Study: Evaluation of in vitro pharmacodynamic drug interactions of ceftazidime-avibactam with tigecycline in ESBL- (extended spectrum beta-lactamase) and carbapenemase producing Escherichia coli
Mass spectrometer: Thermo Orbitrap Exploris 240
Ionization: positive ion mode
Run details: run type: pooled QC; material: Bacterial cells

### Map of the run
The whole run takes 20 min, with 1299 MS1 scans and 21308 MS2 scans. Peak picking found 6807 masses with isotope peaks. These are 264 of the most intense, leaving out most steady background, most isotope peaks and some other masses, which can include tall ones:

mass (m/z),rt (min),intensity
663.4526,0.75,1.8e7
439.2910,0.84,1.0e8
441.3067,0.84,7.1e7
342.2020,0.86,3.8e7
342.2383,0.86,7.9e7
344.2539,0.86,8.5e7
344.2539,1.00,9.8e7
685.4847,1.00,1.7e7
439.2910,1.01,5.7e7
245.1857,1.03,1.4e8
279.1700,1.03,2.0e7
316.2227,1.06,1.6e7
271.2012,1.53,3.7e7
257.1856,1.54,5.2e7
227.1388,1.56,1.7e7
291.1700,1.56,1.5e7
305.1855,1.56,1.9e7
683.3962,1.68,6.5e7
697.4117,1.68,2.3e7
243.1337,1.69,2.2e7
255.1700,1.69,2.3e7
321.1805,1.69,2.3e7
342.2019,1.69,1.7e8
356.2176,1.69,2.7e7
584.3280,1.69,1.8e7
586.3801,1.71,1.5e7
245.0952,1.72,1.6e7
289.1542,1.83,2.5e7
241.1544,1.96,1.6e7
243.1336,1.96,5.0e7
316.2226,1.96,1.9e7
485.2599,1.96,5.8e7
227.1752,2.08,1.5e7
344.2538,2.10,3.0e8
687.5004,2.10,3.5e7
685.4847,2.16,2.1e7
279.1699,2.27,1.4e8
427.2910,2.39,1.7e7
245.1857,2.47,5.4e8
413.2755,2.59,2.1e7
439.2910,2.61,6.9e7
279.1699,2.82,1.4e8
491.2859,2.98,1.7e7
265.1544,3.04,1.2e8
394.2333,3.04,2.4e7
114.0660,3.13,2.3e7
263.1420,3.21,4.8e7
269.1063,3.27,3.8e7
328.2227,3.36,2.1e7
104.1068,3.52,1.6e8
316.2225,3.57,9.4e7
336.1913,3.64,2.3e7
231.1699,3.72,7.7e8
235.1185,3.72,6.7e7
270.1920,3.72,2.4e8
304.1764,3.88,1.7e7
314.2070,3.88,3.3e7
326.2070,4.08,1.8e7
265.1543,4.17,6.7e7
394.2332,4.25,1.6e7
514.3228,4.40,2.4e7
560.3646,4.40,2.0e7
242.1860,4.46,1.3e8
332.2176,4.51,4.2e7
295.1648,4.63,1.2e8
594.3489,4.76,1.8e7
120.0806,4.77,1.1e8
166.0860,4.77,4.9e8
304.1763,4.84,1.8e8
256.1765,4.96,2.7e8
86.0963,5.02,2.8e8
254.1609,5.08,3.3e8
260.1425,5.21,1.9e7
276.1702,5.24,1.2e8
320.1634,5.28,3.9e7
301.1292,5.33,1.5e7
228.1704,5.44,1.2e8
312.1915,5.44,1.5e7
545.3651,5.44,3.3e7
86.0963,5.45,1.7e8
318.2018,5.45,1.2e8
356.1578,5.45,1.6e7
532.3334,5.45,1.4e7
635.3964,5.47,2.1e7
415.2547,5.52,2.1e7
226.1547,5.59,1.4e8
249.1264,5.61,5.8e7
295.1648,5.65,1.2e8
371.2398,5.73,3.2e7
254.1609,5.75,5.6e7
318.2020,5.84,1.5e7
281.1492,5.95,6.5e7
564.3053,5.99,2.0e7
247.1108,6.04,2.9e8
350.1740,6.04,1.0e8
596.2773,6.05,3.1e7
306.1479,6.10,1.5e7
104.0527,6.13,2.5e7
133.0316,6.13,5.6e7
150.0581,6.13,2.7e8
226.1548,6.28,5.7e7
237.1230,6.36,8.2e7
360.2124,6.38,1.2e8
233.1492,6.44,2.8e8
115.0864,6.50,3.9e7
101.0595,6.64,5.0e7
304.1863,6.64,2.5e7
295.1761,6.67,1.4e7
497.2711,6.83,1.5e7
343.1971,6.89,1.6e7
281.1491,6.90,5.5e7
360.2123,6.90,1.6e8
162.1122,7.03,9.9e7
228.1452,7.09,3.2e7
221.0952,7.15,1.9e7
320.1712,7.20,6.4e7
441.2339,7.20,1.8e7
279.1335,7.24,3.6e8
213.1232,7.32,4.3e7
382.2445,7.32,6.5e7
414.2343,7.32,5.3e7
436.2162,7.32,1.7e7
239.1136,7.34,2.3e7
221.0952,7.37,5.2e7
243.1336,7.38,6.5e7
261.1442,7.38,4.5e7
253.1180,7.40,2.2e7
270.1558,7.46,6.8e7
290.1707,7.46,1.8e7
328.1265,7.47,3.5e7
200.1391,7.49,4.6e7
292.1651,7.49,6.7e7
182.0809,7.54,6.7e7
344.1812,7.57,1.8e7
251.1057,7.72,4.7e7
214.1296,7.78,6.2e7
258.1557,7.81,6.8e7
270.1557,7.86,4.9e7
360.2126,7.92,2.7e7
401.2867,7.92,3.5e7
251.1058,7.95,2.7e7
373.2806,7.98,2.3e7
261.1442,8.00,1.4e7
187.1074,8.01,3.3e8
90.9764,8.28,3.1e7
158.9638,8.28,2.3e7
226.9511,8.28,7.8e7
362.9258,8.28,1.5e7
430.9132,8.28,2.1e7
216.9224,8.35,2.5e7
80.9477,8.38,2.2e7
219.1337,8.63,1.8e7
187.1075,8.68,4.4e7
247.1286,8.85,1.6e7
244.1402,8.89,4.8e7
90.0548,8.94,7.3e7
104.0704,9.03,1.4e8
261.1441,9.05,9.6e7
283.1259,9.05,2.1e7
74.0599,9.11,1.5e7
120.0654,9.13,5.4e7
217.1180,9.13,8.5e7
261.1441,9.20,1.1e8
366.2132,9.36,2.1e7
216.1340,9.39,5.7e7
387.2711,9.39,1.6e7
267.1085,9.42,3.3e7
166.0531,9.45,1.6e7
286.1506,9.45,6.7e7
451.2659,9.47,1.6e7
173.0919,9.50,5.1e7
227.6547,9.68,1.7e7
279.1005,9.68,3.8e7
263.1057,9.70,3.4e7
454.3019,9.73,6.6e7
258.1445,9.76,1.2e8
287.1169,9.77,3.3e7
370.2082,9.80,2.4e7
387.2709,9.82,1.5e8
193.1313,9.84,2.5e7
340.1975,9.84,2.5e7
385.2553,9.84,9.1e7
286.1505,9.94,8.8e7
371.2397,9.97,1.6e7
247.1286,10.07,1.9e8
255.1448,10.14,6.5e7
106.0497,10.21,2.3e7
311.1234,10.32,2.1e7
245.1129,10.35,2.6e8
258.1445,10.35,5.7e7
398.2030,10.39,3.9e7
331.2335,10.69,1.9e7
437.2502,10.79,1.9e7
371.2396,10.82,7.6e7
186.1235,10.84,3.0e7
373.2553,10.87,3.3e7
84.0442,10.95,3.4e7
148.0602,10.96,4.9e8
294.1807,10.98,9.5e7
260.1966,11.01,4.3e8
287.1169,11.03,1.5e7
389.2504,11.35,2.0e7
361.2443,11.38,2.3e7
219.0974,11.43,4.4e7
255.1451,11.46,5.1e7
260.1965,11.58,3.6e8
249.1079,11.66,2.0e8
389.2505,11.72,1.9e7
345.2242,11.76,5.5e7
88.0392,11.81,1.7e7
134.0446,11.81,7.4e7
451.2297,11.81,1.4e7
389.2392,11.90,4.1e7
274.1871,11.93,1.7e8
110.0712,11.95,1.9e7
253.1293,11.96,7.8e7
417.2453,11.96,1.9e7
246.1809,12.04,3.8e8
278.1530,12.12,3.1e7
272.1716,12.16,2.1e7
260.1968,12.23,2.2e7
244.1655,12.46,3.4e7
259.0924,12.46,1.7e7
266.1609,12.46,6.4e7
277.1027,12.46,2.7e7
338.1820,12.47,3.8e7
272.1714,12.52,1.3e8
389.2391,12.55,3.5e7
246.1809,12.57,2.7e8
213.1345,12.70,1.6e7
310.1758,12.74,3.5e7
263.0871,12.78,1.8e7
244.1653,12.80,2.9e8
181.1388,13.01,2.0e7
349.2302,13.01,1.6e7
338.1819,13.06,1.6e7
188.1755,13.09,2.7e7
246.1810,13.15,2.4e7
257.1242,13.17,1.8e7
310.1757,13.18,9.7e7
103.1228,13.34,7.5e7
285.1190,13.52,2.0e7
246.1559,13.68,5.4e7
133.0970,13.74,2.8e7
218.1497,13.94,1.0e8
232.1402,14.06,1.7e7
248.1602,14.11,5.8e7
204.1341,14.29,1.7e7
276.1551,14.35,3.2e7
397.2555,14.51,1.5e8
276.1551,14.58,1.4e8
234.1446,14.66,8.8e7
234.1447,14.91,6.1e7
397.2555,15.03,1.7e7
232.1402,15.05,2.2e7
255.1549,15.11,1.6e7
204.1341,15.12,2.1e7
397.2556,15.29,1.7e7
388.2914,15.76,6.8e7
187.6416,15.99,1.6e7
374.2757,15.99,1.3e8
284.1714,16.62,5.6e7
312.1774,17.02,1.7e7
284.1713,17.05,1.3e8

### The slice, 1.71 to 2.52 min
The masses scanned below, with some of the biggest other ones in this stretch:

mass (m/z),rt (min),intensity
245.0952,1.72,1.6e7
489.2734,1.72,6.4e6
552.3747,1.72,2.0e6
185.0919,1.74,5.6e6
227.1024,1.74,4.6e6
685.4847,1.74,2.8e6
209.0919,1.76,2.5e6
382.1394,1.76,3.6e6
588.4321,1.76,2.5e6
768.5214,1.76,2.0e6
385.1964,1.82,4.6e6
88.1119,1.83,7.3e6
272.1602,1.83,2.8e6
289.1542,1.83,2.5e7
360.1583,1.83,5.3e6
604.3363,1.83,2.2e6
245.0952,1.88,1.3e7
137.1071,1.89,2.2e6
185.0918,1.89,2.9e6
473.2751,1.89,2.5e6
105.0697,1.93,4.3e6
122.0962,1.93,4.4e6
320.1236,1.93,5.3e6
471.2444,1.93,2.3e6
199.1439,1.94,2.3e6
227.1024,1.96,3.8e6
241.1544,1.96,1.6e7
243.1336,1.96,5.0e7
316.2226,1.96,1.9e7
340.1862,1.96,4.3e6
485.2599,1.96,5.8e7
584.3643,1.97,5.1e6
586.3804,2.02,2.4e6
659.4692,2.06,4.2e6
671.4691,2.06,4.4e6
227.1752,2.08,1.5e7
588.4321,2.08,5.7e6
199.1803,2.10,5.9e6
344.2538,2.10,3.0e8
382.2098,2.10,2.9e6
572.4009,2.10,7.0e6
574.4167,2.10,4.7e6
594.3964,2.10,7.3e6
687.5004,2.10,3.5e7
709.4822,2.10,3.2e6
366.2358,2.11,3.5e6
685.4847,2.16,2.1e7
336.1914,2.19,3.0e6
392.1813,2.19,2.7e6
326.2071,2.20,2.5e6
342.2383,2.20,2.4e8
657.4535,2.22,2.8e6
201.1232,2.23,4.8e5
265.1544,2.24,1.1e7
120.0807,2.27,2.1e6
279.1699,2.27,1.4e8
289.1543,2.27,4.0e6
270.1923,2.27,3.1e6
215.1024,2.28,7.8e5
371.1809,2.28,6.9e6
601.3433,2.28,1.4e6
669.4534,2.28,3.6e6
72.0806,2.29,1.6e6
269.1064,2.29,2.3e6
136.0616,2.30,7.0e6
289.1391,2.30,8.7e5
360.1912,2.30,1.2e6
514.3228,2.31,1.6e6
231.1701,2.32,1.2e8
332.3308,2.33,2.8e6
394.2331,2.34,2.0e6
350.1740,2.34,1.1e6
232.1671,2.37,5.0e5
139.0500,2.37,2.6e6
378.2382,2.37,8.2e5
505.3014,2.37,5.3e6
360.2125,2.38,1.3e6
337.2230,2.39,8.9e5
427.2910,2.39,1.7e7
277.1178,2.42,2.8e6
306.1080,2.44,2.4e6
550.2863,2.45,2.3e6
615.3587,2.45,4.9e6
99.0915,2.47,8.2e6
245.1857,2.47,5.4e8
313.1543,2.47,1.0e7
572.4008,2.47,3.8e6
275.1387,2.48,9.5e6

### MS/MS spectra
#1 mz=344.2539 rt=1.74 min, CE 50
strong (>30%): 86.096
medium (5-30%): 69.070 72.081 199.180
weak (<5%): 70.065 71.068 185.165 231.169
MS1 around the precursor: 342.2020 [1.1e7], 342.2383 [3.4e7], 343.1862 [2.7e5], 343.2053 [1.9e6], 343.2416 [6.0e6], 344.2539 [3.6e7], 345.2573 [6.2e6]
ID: Likely formula C17H33N3O4 ([M+H]+, ion C17H34N3O4+). Confidence 0.98.
Ranked candidates for C17H33N3O4 [M+H]+: Ile-Ile-Val, CCC(C)C(N)C(=O)NC(C(=O)NC(C(=O)O)C(C)C)C(C)CC: 18%; Leu-Ile-Val, CCC(C)C(NC(=O)C(N)CC(C)C)C(=O)NC(C(=O)O)C(C)C: 7%; Ile-Leu-Val, CCC(C)C(N)C(=O)NC(CC(C)C)C(=O)NC(C(=O)O)C(C)C: 7%; Leu-Leu-Val, CC(C)CC(N)C(=O)NC(CC(C)C)C(=O)NC(C(=O)O)C(C)C: 5%; not listed: 63%
Fragment ions: 69.070: C5H9+; 72.081: C4H10N+; 86.096: C5H12N+; 199.180: C11H23N2O+

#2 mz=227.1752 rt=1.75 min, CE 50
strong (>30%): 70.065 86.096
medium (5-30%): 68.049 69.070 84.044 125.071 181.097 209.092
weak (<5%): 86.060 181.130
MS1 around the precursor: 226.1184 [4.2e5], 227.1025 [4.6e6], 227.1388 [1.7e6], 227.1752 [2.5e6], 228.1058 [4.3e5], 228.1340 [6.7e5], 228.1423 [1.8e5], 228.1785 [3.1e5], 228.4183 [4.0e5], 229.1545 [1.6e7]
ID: Likely formula C12H22N2O2 ([M+H]+, ion C12H23N2O2+). Confidence 0.75. The spectrum may be mixed.
Fragment ions: 68.049: C4H6N+; 69.070: C5H9+; 70.065: C4H8N+; 84.044: C4H6NO+; 86.060: C4H8NO+; 86.096: C5H12N+; 125.071: C6H9N2O+

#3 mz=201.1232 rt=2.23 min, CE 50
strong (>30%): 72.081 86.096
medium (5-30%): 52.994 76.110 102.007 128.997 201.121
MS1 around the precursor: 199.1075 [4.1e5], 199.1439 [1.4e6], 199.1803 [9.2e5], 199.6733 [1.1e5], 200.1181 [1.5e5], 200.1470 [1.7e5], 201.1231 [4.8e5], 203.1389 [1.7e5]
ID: Ion formula C9H17N2O3+; adduct and structure open. This scan alone may not settle the call. Confidence 0.97.
Fragment ions: 72.081: C4H10N+; 86.096: C5H12N+; 201.121: C9H17N2O3+ precursor

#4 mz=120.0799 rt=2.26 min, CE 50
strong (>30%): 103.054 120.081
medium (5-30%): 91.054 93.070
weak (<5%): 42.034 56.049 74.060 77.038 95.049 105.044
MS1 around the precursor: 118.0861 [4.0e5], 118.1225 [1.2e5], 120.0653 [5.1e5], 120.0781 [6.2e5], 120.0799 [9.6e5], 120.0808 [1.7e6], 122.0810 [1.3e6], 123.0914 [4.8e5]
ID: Mass differences fit NH3 to 103.054. Low-mass fragments fit 103.054 C8H7+, 93.070 C7H9+, 91.054 C7H7+, 77.038 C6H5+, 56.049 C3H6N+. The spectrum may be mixed.

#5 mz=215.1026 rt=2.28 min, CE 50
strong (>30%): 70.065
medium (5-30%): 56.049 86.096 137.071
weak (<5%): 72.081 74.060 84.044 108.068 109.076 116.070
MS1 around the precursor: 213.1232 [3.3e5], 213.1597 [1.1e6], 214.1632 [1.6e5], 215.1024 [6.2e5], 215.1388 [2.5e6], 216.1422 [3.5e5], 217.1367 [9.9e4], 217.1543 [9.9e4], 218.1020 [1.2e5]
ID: Likely formula C9H14N2O4 ([M+H]+, ion C9H15N2O4+). Confidence 0.83. The spectrum may be mixed.
Fragment ions: 56.049: C3H6N+; 70.065: C4H8N+; 72.081: C4H10N+; 74.060: C3H8NO+; 86.096: C5H12N+; 137.071: C7H9N2O+ (C2H6O3 lost)

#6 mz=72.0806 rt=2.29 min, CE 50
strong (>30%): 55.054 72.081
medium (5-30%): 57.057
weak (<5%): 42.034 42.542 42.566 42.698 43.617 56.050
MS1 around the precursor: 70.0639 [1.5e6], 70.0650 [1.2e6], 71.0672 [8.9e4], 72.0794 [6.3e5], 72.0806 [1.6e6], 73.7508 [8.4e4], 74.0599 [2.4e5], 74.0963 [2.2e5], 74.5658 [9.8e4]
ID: Ion formula C4H10N+; adduct and structure open. May be an in-source fragment. Confidence 1.00.
Fragment ions: 55.054: C4H7+ (NH3 lost); 72.081: C4H10N+ precursor

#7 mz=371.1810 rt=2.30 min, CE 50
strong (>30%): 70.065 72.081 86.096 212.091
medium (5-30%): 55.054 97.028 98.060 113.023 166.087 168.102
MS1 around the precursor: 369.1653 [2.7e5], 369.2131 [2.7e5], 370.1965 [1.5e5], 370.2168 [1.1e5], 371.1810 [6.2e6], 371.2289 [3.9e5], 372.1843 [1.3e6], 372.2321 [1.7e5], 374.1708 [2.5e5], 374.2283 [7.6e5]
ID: Likely formula C17H26N2O7 ([M+H]+, ion C17H27N2O7+). Confidence 0.75.
Fragment ions: 55.054: C4H7+; 70.065: C4H8N+; 72.081: C4H10N+; 86.096: C5H12N+; 97.028: C5H5O2+; 98.060: C5H8NO+; 113.023: C5H5O3+; 166.087: C9H12NO2+; 168.102: C9H14NO2+; 212.091: C10H14NO4+

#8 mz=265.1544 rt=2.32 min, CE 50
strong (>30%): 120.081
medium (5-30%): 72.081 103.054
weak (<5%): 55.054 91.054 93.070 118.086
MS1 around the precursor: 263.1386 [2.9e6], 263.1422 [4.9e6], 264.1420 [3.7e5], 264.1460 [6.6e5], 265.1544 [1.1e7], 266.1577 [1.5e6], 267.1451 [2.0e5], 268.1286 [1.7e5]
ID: Likely Phenylalanylvaline, CC(C)C(NC(=O)C(N)Cc1ccccc1)C(=O)O or a close isomer (C14H20N2O3, [M+H]+). Confidence 0.79.
Fragment ions: 72.081: C4H10N+; 103.054: C8H7+; 120.081: C8H10N+

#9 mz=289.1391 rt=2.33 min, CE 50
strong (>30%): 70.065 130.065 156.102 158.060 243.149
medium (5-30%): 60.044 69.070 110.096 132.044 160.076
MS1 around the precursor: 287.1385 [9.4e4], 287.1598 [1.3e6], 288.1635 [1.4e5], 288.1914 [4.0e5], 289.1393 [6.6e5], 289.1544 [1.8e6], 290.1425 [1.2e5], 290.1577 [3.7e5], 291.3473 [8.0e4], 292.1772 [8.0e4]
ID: Low-mass fragments fit 156.102 C8H14NO2+, 110.096 C7H12N+, 70.065 C4H8N+, 69.070 C5H9+, 60.044 C2H6NO+. The spectrum may be mixed.

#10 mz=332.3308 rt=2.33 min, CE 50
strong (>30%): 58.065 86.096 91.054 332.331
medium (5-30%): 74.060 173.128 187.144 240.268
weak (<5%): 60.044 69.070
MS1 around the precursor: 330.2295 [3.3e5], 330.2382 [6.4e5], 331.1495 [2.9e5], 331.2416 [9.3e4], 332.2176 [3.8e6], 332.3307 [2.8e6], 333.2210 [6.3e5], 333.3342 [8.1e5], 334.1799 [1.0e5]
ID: [M]+ of C23H42N: Benzyl-dimethyl-tetradecylammonium, CCCCCCCCCCCCCC[N+](C)(C)Cc1ccccc1, or an isomer much like it. Confidence 0.90.
Fragment ions: 58.065: C3H8N+; 86.096: C5H12N+; 91.054: C7H7+; 240.268: C16H34N+ (C7H8 lost); 332.331: C23H42N+ precursor

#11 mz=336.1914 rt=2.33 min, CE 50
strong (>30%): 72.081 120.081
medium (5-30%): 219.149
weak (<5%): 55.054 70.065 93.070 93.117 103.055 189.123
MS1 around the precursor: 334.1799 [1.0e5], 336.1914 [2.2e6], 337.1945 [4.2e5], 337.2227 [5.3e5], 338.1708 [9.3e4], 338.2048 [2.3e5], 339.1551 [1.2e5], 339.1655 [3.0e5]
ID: Likely formula C17H25N3O4 ([M+H]+, ion C17H26N3O4+). Confidence 1.00.
Fragment ions: 72.081: C4H10N+; 120.081: C8H10N+; 219.149: C13H19N2O+

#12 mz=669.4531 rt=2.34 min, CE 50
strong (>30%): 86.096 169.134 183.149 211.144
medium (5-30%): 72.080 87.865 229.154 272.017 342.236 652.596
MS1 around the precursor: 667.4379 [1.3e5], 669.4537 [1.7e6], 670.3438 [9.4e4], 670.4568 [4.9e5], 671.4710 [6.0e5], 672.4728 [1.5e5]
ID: Likely formula C33H60N6O8 ([M+H]+, ion C33H61N6O8+). Confidence 0.70.
Fragment ions: 72.080: C4H10N+; 86.096: C5H12N+; 169.134: C9H17N2O+; 183.149: C10H19N2O+; 211.144: C11H19N2O2+; 229.154: C11H21N2O3+

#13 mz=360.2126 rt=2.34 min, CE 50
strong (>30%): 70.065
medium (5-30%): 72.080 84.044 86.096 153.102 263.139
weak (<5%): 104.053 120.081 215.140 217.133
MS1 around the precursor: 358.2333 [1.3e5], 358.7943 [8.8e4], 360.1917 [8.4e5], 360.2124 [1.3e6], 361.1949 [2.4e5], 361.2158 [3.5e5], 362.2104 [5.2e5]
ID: Likely formula C16H29N3O6 ([M+H]+, ion C16H30N3O6+). Confidence 0.93.
Fragment ions: 70.065: C4H8N+; 72.080: C4H10N+; 84.044: C4H6NO+; 86.096: C5H12N+; 153.102: C8H13N2O+; 263.139: C14H19N2O3+

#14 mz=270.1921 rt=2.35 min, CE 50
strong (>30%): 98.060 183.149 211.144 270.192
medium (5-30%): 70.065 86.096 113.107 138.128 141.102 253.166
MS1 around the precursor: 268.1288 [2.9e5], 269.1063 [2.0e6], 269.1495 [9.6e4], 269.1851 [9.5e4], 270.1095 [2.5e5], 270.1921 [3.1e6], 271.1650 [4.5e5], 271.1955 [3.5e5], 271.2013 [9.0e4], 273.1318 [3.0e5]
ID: Likely formula C12H23N5O2 ([M+H]+, ion C12H24N5O2+). Confidence 0.99.
Ranked candidates for C12H23N5O2 [M+H]+: cyclo(L-Leu-Arg), CC(C)CC1NC(=O)C(CCCNC(=N)N)NC1=O: 44%; CCC(C)C1NC(=O)C(CCCNC(=N)N)NC1=O (in silico): 7%; not listed: 49%
Fragment ions: 70.065: C4H8N+; 86.096: C5H12N+; 98.060: C5H8NO+; 113.107: C6H13N2+; 138.128: C9H16N+; 141.102: C7H13N2O+; 183.149: C10H19N2O+ (C2H5N3O lost); 211.144: C11H19N2O2+ (CH5N3 lost); 253.166: C12H21N4O2+ (NH3 lost); 270.192: C12H24N5O2+ precursor

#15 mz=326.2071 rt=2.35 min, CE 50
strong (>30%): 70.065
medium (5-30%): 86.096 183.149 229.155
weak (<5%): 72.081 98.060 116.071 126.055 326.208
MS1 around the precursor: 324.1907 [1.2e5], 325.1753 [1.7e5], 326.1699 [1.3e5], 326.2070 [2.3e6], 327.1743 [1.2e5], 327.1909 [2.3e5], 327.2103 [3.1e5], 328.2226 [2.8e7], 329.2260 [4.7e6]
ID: Ion formula C16H28N3O4+; adduct and structure open. Confidence 1.00.
Fragment ions: 70.065: C4H8N+; 86.096: C5H12N+; 116.071: C5H10NO2+; 183.149: C10H19N2O+; 229.155: C11H21N2O3+ (C5H7NO lost); 326.208: C16H28N3O4+ precursor

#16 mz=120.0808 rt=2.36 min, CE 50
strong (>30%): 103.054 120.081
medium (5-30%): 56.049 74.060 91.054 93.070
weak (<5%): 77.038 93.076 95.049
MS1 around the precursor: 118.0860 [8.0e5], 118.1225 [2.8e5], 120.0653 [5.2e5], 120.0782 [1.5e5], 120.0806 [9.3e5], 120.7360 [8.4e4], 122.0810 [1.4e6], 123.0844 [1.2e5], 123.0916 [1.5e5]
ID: Ion formula C8H10N+; adduct and structure open. Confidence 1.00.
Fragment ions: 56.049: C3H6N+ (C5H4 lost); 77.038: C6H5+ (C2H5N lost); 91.054: C7H7+ (CH3N lost); 93.070: C7H9+ (HCN lost); 103.054: C8H7+ (NH3 lost); 120.081: C8H10N+ precursor

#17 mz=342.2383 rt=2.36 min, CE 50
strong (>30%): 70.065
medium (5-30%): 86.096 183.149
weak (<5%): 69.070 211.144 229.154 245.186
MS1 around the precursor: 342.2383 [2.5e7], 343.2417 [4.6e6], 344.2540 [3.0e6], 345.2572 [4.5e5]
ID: Level 2: diprotin A | C17H31N3O4 | [M+H]+ | CCC(C)C(N)C(=O)N1CCCC1C(=O)NC(C(=O)O)C(C)CC Stereochemistry is not determined.
Fragment ions: 69.070: C5H9+; 70.065: C4H8N+; 86.096: C5H12N+; 183.149: C10H19N2O+; 211.144: C11H19N2O2+; 229.154: C11H21N2O3+

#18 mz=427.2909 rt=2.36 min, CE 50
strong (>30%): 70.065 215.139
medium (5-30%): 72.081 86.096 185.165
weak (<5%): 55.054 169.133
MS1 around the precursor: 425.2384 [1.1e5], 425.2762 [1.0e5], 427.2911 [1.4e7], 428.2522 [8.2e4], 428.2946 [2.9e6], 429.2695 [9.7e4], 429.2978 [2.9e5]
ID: Likely formula C21H38N4O5 ([M+H]+, ion C21H39N4O5+). Confidence 0.99.
Ranked candidates for C21H38N4O5 [M+H]+: CC(C)CC(NC(=O)C(N)C(C)C)C(=O)N1CCCC1C(=O)NC(C(=O)O)C(C)C: 15%; CCC(C)C(NC(=O)C(N)C(C)C)C(=O)N1CCCC1C(=O)NC(C(=O)O)C(C)C (in silico): 7%; not listed: 78%
Fragment ions: 70.065: C4H8N+; 72.081: C4H10N+; 86.096: C5H12N+; 185.165: C10H21N2O+; 215.139: C10H19N2O3+

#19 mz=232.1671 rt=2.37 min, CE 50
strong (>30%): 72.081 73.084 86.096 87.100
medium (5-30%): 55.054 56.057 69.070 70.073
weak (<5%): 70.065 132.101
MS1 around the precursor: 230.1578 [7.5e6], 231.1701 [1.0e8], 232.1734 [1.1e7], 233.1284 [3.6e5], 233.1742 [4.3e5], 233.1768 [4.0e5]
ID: Low-mass fragments fit 86.096 C5H12N+, 72.081 C4H10N+, 69.070 C5H9+, 55.054 C4H7+. The spectrum may be mixed.

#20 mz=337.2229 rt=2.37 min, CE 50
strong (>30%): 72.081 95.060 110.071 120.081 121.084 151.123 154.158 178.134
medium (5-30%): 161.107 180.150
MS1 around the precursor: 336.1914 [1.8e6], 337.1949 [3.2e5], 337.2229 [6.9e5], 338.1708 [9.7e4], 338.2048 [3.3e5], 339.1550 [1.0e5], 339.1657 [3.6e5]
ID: Best ion formula, uncertain: C17H29N4O3+. Confidence 0.63.
Fragment ions: 72.081: C4H10N+; 95.060: C5H7N2+; 110.071: C5H8N3+; 120.081: C8H10N+; 151.123: C9H15N2+; 154.158: C10H20N+; 161.107: C10H13N2+; 178.134: C10H16N3+; 180.150: C10H18N3+

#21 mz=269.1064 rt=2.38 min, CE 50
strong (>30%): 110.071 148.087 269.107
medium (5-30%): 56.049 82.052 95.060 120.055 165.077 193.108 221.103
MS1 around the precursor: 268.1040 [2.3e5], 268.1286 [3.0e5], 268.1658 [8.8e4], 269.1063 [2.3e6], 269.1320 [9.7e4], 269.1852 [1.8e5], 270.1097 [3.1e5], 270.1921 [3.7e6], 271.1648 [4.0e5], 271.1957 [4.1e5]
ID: Likely formula C11H16N4O2S ([M+H]+, ion C11H17N4O2S+). Confidence 0.97. Likely class: Carboxylic acids and derivatives.
Ranked candidates for C11H16N4O2S [M+H]+: CSCCC1NC(=O)C(Cc2cnc[nH]2)NC1=O (in silico): 17%; not listed: 83%
Fragment ions: 56.049: C3H6N+; 95.060: C5H7N2+; 110.071: C5H8N3+; 120.055: C6H6N3+; 148.087: C8H10N3+; 165.077: C7H9N4O+; 193.108: C9H13N4O+ (C2H4OS lost); 221.103: C10H13N4O2+ (CH4S lost); 269.107: C11H17N4O2S+ precursor

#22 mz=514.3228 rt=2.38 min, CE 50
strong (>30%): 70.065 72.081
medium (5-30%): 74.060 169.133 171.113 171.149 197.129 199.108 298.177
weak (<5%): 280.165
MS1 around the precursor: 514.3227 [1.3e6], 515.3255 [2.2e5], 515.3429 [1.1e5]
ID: Likely formula C24H43N5O7 ([M+H]+, ion C24H44N5O7+). Confidence 0.99.
Ranked candidates for C24H43N5O7 [M+H]+: CC(C)C(NC(=O)C(NC(=O)C(NC(=O)C1CCCN1C(=O)C(N)C(C)O)C(C)C)C(C)C)C(=O)O (in silico): 22%; not listed: 78%
Fragment ions: 70.065: C4H8N+; 72.081: C4H10N+; 74.060: C3H8NO+; 169.133: C9H17N2O+; 171.113: C8H15N2O2+; 171.149: C9H19N2O+; 197.129: C10H17N2O2+; 199.108: C9H15N2O3+; 280.165: C14H22N3O3+; 298.177: C16H26O5+•

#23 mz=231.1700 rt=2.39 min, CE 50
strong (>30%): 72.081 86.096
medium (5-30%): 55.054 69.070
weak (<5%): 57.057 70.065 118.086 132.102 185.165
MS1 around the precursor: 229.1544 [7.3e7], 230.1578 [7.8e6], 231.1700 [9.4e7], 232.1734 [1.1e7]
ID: C11H22N2O3, seen as [M+H]+. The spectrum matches ValylIsoleucine, CCC(C)C(NC(=O)C(N)C(C)C)C(=O)O (MSI level 2). A positional isomer or stereoisomer could give the same spectrum.
Fragment ions: 55.054: C4H7+; 70.065: C4H8N+; 72.081: C4H10N+; 86.096: C5H12N+; 132.102: C6H14NO2+ (C5H9NO lost); 185.165: C10H21N2O+ (CH2O2 lost)

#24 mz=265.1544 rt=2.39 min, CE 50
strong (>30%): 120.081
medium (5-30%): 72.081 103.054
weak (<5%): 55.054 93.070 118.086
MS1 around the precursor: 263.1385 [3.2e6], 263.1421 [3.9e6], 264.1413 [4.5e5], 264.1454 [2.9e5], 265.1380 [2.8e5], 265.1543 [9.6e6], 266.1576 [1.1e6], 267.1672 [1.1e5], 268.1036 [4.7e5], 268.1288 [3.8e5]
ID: Ion formula C14H21N2O3+; adduct and structure open. Confidence 1.00.
Fragment ions: 72.081: C4H10N+; 103.054: C8H7+; 120.081: C8H10N+

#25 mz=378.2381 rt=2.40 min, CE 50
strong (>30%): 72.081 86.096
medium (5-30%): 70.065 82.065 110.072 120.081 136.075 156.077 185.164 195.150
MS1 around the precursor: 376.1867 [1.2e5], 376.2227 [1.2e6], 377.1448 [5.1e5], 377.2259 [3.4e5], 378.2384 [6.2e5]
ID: [M+H]+ of C20H31N3O4; a weak lead is Val-Ile-Phe, CCC(C)C(NC(=O)C(N)C(C)C)C(=O)NC(Cc1ccccc1)C(=O)O or something close to it. Confidence 0.52.
Fragment ions: 70.065: C4H8N+; 72.081: C4H10N+; 82.065: C5H8N+; 86.096: C5H12N+; 110.072: C5H8N3+; 120.081: C8H10N+; 136.075: C8H10NO+; 156.077: C6H10N3O2+; 185.164: C10H21N2O+; 195.150: C11H19N2O+

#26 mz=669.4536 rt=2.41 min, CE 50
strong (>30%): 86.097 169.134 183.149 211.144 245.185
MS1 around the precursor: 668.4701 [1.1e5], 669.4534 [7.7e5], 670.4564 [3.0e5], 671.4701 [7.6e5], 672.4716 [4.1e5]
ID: Best ion formula, uncertain: C33H61N6O8+. This scan alone may not settle the call. Confidence 0.71.
Fragment ions: 86.097: C5H12N+; 169.134: C9H17N2O+; 183.149: C10H19N2O+; 211.144: C11H19N2O2+; 245.185: C12H25N2O3+

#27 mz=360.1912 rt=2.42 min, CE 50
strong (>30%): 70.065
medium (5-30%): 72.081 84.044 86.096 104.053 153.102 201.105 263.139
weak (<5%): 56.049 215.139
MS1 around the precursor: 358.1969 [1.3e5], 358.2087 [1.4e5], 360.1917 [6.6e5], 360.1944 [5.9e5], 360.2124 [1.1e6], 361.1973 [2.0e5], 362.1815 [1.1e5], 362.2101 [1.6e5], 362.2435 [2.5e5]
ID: Likely Pro-Pro-Phe, O=C(O)C(Cc1ccccc1)NC(=O)C1CCCN1C(=O)C1CCCN1 or a close isomer (C19H25N3O4, [M+H]+). Confidence 0.71. The spectrum may be mixed.
Fragment ions: 70.065: C4H8N+; 72.081: C4H10N+; 84.044: C4H6NO+; 86.096: C5H12N+; 153.102: C8H13N2O+; 263.139: C14H19N2O3+ (C5H7NO lost)

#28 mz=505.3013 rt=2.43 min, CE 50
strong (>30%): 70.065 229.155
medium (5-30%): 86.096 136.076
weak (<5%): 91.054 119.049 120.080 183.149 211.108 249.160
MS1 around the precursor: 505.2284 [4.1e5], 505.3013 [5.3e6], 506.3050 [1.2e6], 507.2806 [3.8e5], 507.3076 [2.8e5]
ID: [M+H]+ of C26H40N4O6; a weak lead is CCC(C)C(NC(=O)C1CCCN1C(=O)C(NC(=O)C(N)Cc1ccc(O)cc1)C(C)CC)C(=O)O or something close to it. Confidence 0.52.
Fragment ions: 70.065: C4H8N+; 86.096: C5H12N+; 136.076: C8H10NO+; 229.155: C11H21N2O3+; 249.160: C14H21N2O2+

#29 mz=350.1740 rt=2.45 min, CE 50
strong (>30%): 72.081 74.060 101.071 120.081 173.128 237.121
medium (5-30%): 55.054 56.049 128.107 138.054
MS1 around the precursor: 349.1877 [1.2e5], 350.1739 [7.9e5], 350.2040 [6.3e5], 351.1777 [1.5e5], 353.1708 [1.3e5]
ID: Best ion formula, uncertain: C14H28N3O5S+. Confidence 0.57.
Fragment ions: 55.054: C4H7+; 56.049: C3H6N+; 72.081: C4H10N+; 74.060: C3H8NO+; 101.071: C4H9N2O+; 120.081: C8H10N+; 128.107: C7H14NO+; 138.054: C7H8NO2+; 173.128: C8H17N2O2+

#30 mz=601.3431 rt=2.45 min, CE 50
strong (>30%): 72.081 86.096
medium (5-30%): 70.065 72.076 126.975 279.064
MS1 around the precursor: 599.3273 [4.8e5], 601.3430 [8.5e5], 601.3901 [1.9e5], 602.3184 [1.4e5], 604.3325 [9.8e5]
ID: Low-mass fragments fit 86.096 C5H12N+, 72.081 C4H10N+, 70.065 C4H8N+.

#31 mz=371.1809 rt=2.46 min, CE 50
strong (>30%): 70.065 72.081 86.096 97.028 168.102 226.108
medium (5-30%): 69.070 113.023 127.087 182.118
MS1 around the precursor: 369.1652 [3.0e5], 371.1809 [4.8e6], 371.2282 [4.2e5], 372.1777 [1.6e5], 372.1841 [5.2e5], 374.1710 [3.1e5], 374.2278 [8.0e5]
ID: Likely formula C17H26N2O7 ([M+H]+, ion C17H27N2O7+). Confidence 0.75.
Fragment ions: 69.070: C5H9+; 70.065: C4H8N+; 72.081: C4H10N+; 86.096: C5H12N+; 97.028: C5H5O2+; 113.023: C5H5O3+; 127.087: C6H11N2O+; 168.102: C9H14NO2+; 182.118: C10H16NO2+; 226.108: C11H16NO4+

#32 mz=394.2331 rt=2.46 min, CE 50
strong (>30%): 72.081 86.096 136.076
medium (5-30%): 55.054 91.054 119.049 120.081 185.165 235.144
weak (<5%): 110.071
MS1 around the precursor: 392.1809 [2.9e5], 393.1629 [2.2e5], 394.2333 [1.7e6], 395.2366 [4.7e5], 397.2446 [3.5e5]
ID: [M+H]+ of C20H31N3O5; a weak lead is Tyr-Val-Leu, CC(C)CC(NC(=O)C(NC(=O)C(N)Cc1ccc(O)cc1)C(C)C)C(=O)O or something close to it. Confidence 0.52.
Ranked candidates for C20H31N3O5 [M+H]+: Tyr-Val-Leu, CC(C)CC(NC(=O)C(NC(=O)C(N)Cc1ccc(O)cc1)C(C)C)C(=O)O: 25%; Tyr-Val-Ile, CCC(C)C(NC(=O)C(NC(=O)C(N)Cc1ccc(O)cc1)C(C)C)C(=O)O: 7%; not listed: 68%
Fragment ions: 55.054: C4H7+; 72.081: C4H10N+; 86.096: C5H12N+; 91.054: C7H7+; 110.071: C5H8N3+; 119.049: C8H7O+; 120.081: C8H10N+; 136.076: C8H10NO+; 185.165: C10H21N2O+; 235.144: C13H19N2O2+

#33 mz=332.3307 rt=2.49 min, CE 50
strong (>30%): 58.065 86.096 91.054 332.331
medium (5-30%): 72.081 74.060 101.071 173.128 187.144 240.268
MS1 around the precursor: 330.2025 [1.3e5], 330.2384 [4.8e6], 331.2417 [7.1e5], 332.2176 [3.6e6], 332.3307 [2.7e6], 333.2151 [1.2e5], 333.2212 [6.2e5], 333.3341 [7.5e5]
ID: Likely Benzyl-dimethyl-tetradecylammonium, CCCCCCCCCCCCCC[N+](C)(C)Cc1ccccc1 or a close isomer (C23H42N, [M]+). Confidence 0.89. The spectrum may be mixed.
Fragment ions: 58.065: C3H8N+; 72.081: C4H10N+; 86.096: C5H12N+; 91.054: C7H7+; 240.268: C16H34N+ (C7H8 lost); 332.331: C23H42N+ precursor

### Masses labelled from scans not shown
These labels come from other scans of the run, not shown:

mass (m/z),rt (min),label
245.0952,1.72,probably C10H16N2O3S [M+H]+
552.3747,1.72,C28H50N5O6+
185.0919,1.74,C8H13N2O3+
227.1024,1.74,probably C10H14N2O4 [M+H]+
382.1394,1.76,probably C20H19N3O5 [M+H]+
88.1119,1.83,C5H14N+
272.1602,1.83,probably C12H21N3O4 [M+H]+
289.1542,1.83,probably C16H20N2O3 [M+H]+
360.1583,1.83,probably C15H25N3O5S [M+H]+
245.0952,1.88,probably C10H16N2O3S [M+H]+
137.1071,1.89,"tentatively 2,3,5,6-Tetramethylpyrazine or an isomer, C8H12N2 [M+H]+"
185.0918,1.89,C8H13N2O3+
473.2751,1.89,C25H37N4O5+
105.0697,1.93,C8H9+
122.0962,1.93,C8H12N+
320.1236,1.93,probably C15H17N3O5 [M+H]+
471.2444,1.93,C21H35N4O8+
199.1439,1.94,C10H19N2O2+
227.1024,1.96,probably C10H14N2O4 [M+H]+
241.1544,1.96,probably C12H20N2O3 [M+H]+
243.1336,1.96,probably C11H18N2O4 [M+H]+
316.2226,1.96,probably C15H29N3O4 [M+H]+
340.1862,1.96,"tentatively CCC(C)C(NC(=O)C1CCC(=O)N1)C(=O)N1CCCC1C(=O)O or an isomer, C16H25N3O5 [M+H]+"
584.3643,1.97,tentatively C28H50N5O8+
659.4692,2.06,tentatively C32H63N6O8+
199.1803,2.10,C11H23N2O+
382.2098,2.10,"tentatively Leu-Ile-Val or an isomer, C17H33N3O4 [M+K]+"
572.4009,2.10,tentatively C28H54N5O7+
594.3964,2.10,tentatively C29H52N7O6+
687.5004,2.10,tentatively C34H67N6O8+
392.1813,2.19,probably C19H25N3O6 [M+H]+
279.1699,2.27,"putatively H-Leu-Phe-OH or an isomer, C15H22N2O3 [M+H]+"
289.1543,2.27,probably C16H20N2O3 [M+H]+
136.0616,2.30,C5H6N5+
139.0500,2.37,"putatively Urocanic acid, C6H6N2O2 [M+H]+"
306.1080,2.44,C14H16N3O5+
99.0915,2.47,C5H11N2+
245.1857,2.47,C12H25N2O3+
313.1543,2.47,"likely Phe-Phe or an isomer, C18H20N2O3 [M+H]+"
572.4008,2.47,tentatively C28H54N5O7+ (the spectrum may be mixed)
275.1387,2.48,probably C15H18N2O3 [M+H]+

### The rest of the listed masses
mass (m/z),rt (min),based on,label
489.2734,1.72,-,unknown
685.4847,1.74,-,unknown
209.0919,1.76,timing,probably [M+H-H2O]+ of the molecule that gives 227.1024 (C10H14N2O4)
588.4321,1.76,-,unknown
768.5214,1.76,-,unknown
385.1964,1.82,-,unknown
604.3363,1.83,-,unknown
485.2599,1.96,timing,probably [2M+H]+ of the molecule that gives 243.1336 (C11H18N2O4)
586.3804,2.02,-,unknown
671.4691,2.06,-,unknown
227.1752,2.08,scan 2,probably C12H22N2O2 [M+H]+ (the spectrum may be mixed)
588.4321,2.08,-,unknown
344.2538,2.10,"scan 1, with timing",probably [M+H]+ of the molecule that gives 382.2098 (tentatively Leu-Ile-Val or an isomer)
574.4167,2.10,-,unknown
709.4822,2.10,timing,probably [2M+Na]+ of the molecule that gives 382.2098 (tentatively Leu-Ile-Val or an isomer)
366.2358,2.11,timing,probably [M+Na]+ of the molecule that gives 382.2098 (tentatively Leu-Ile-Val or an isomer)
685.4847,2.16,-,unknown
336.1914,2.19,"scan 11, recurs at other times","probably C17H25N3O4 [M+H]+ (perhaps background, or a peak's tail)"
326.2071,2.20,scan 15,C16H28N3O4+
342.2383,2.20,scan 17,"putatively diprotin A or an isomer, C17H31N3O4 [M+H]+"
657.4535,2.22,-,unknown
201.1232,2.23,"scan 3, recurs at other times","probably C9H17N2O3+ (perhaps background, or a peak's tail)"
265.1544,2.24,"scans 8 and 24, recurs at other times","likely Phenylalanylvaline or an isomer, C14H20N2O3 [M+H]+ (perhaps background, or a peak's tail)"
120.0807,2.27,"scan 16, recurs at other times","C8H10N+ (perhaps background, or a peak's tail)"
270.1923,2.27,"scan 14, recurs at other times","probably C12H23N5O2 [M+H]+ (perhaps background, or a peak's tail)"
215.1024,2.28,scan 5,probably C9H14N2O4 [M+H]+ (the spectrum may be mixed)
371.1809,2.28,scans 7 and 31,probably C17H26N2O7 [M+H]+
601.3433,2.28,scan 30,unknown
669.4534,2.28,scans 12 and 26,probably C33H60N6O8 [M+H]+
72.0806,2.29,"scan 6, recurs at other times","C4H10N+ (perhaps background, or a peak's tail)"
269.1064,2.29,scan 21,probably C11H16N4O2S [M+H]+
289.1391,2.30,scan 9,unknown
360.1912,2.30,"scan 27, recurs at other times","likely Pro-Pro-Phe or an isomer, C19H25N3O4 [M+H]+ (the spectrum may be mixed) (perhaps background, or a peak's tail)"
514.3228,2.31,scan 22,probably C24H43N5O7 [M+H]+
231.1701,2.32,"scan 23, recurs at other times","putatively ValylIsoleucine or an isomer, C11H22N2O3 [M+H]+ (perhaps background, or a peak's tail)"
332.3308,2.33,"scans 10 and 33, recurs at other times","Benzyl-dimethyl-tetradecylammonium or an isomer, C23H42N [M]+, usually a lab contaminant (perhaps background, or a peak's tail)"
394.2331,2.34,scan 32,"tentatively Tyr-Val-Leu or an isomer, C20H31N3O5 [M+H]+"
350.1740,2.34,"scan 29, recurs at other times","tentatively C14H28N3O5S+ (perhaps background, or a peak's tail)"
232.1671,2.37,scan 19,unknown
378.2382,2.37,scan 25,"tentatively Val-Ile-Phe or an isomer, C20H31N3O4 [M+H]+"
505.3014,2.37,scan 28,"tentatively CCC(C)C(NC(=O)C1CCCN1C(=O)C(NC(=O)C(N)Cc1ccc(O)cc1)C(C)CC)C(=O)O or an isomer, C26H40N4O6 [M+H]+"
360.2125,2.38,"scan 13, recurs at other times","probably C16H29N3O6 [M+H]+ (perhaps background, or a peak's tail)"
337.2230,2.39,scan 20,tentatively C17H29N4O3+
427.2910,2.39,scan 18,probably C21H38N4O5 [M+H]+
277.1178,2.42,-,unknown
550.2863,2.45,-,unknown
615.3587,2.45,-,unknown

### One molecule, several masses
- At 1.74 min, 2 masses probably come from one molecule, C10H14N2O4: 227.1024 [M+H]+ and 209.0919 [M+H-H2O]+.
- At 1.96 min, 2 masses probably come from one molecule, C11H18N2O4: 243.1336 [M+H]+ and 485.2599 [2M+H]+.
- At 2.10 min, 4 masses probably come from one molecule, tentatively Leu-Ile-Val or an isomer (C17H33N3O4): 382.2098 [M+K]+, 344.2538 [M+H]+, 366.2358 [M+Na]+ and 709.4822 [2M+Na]+.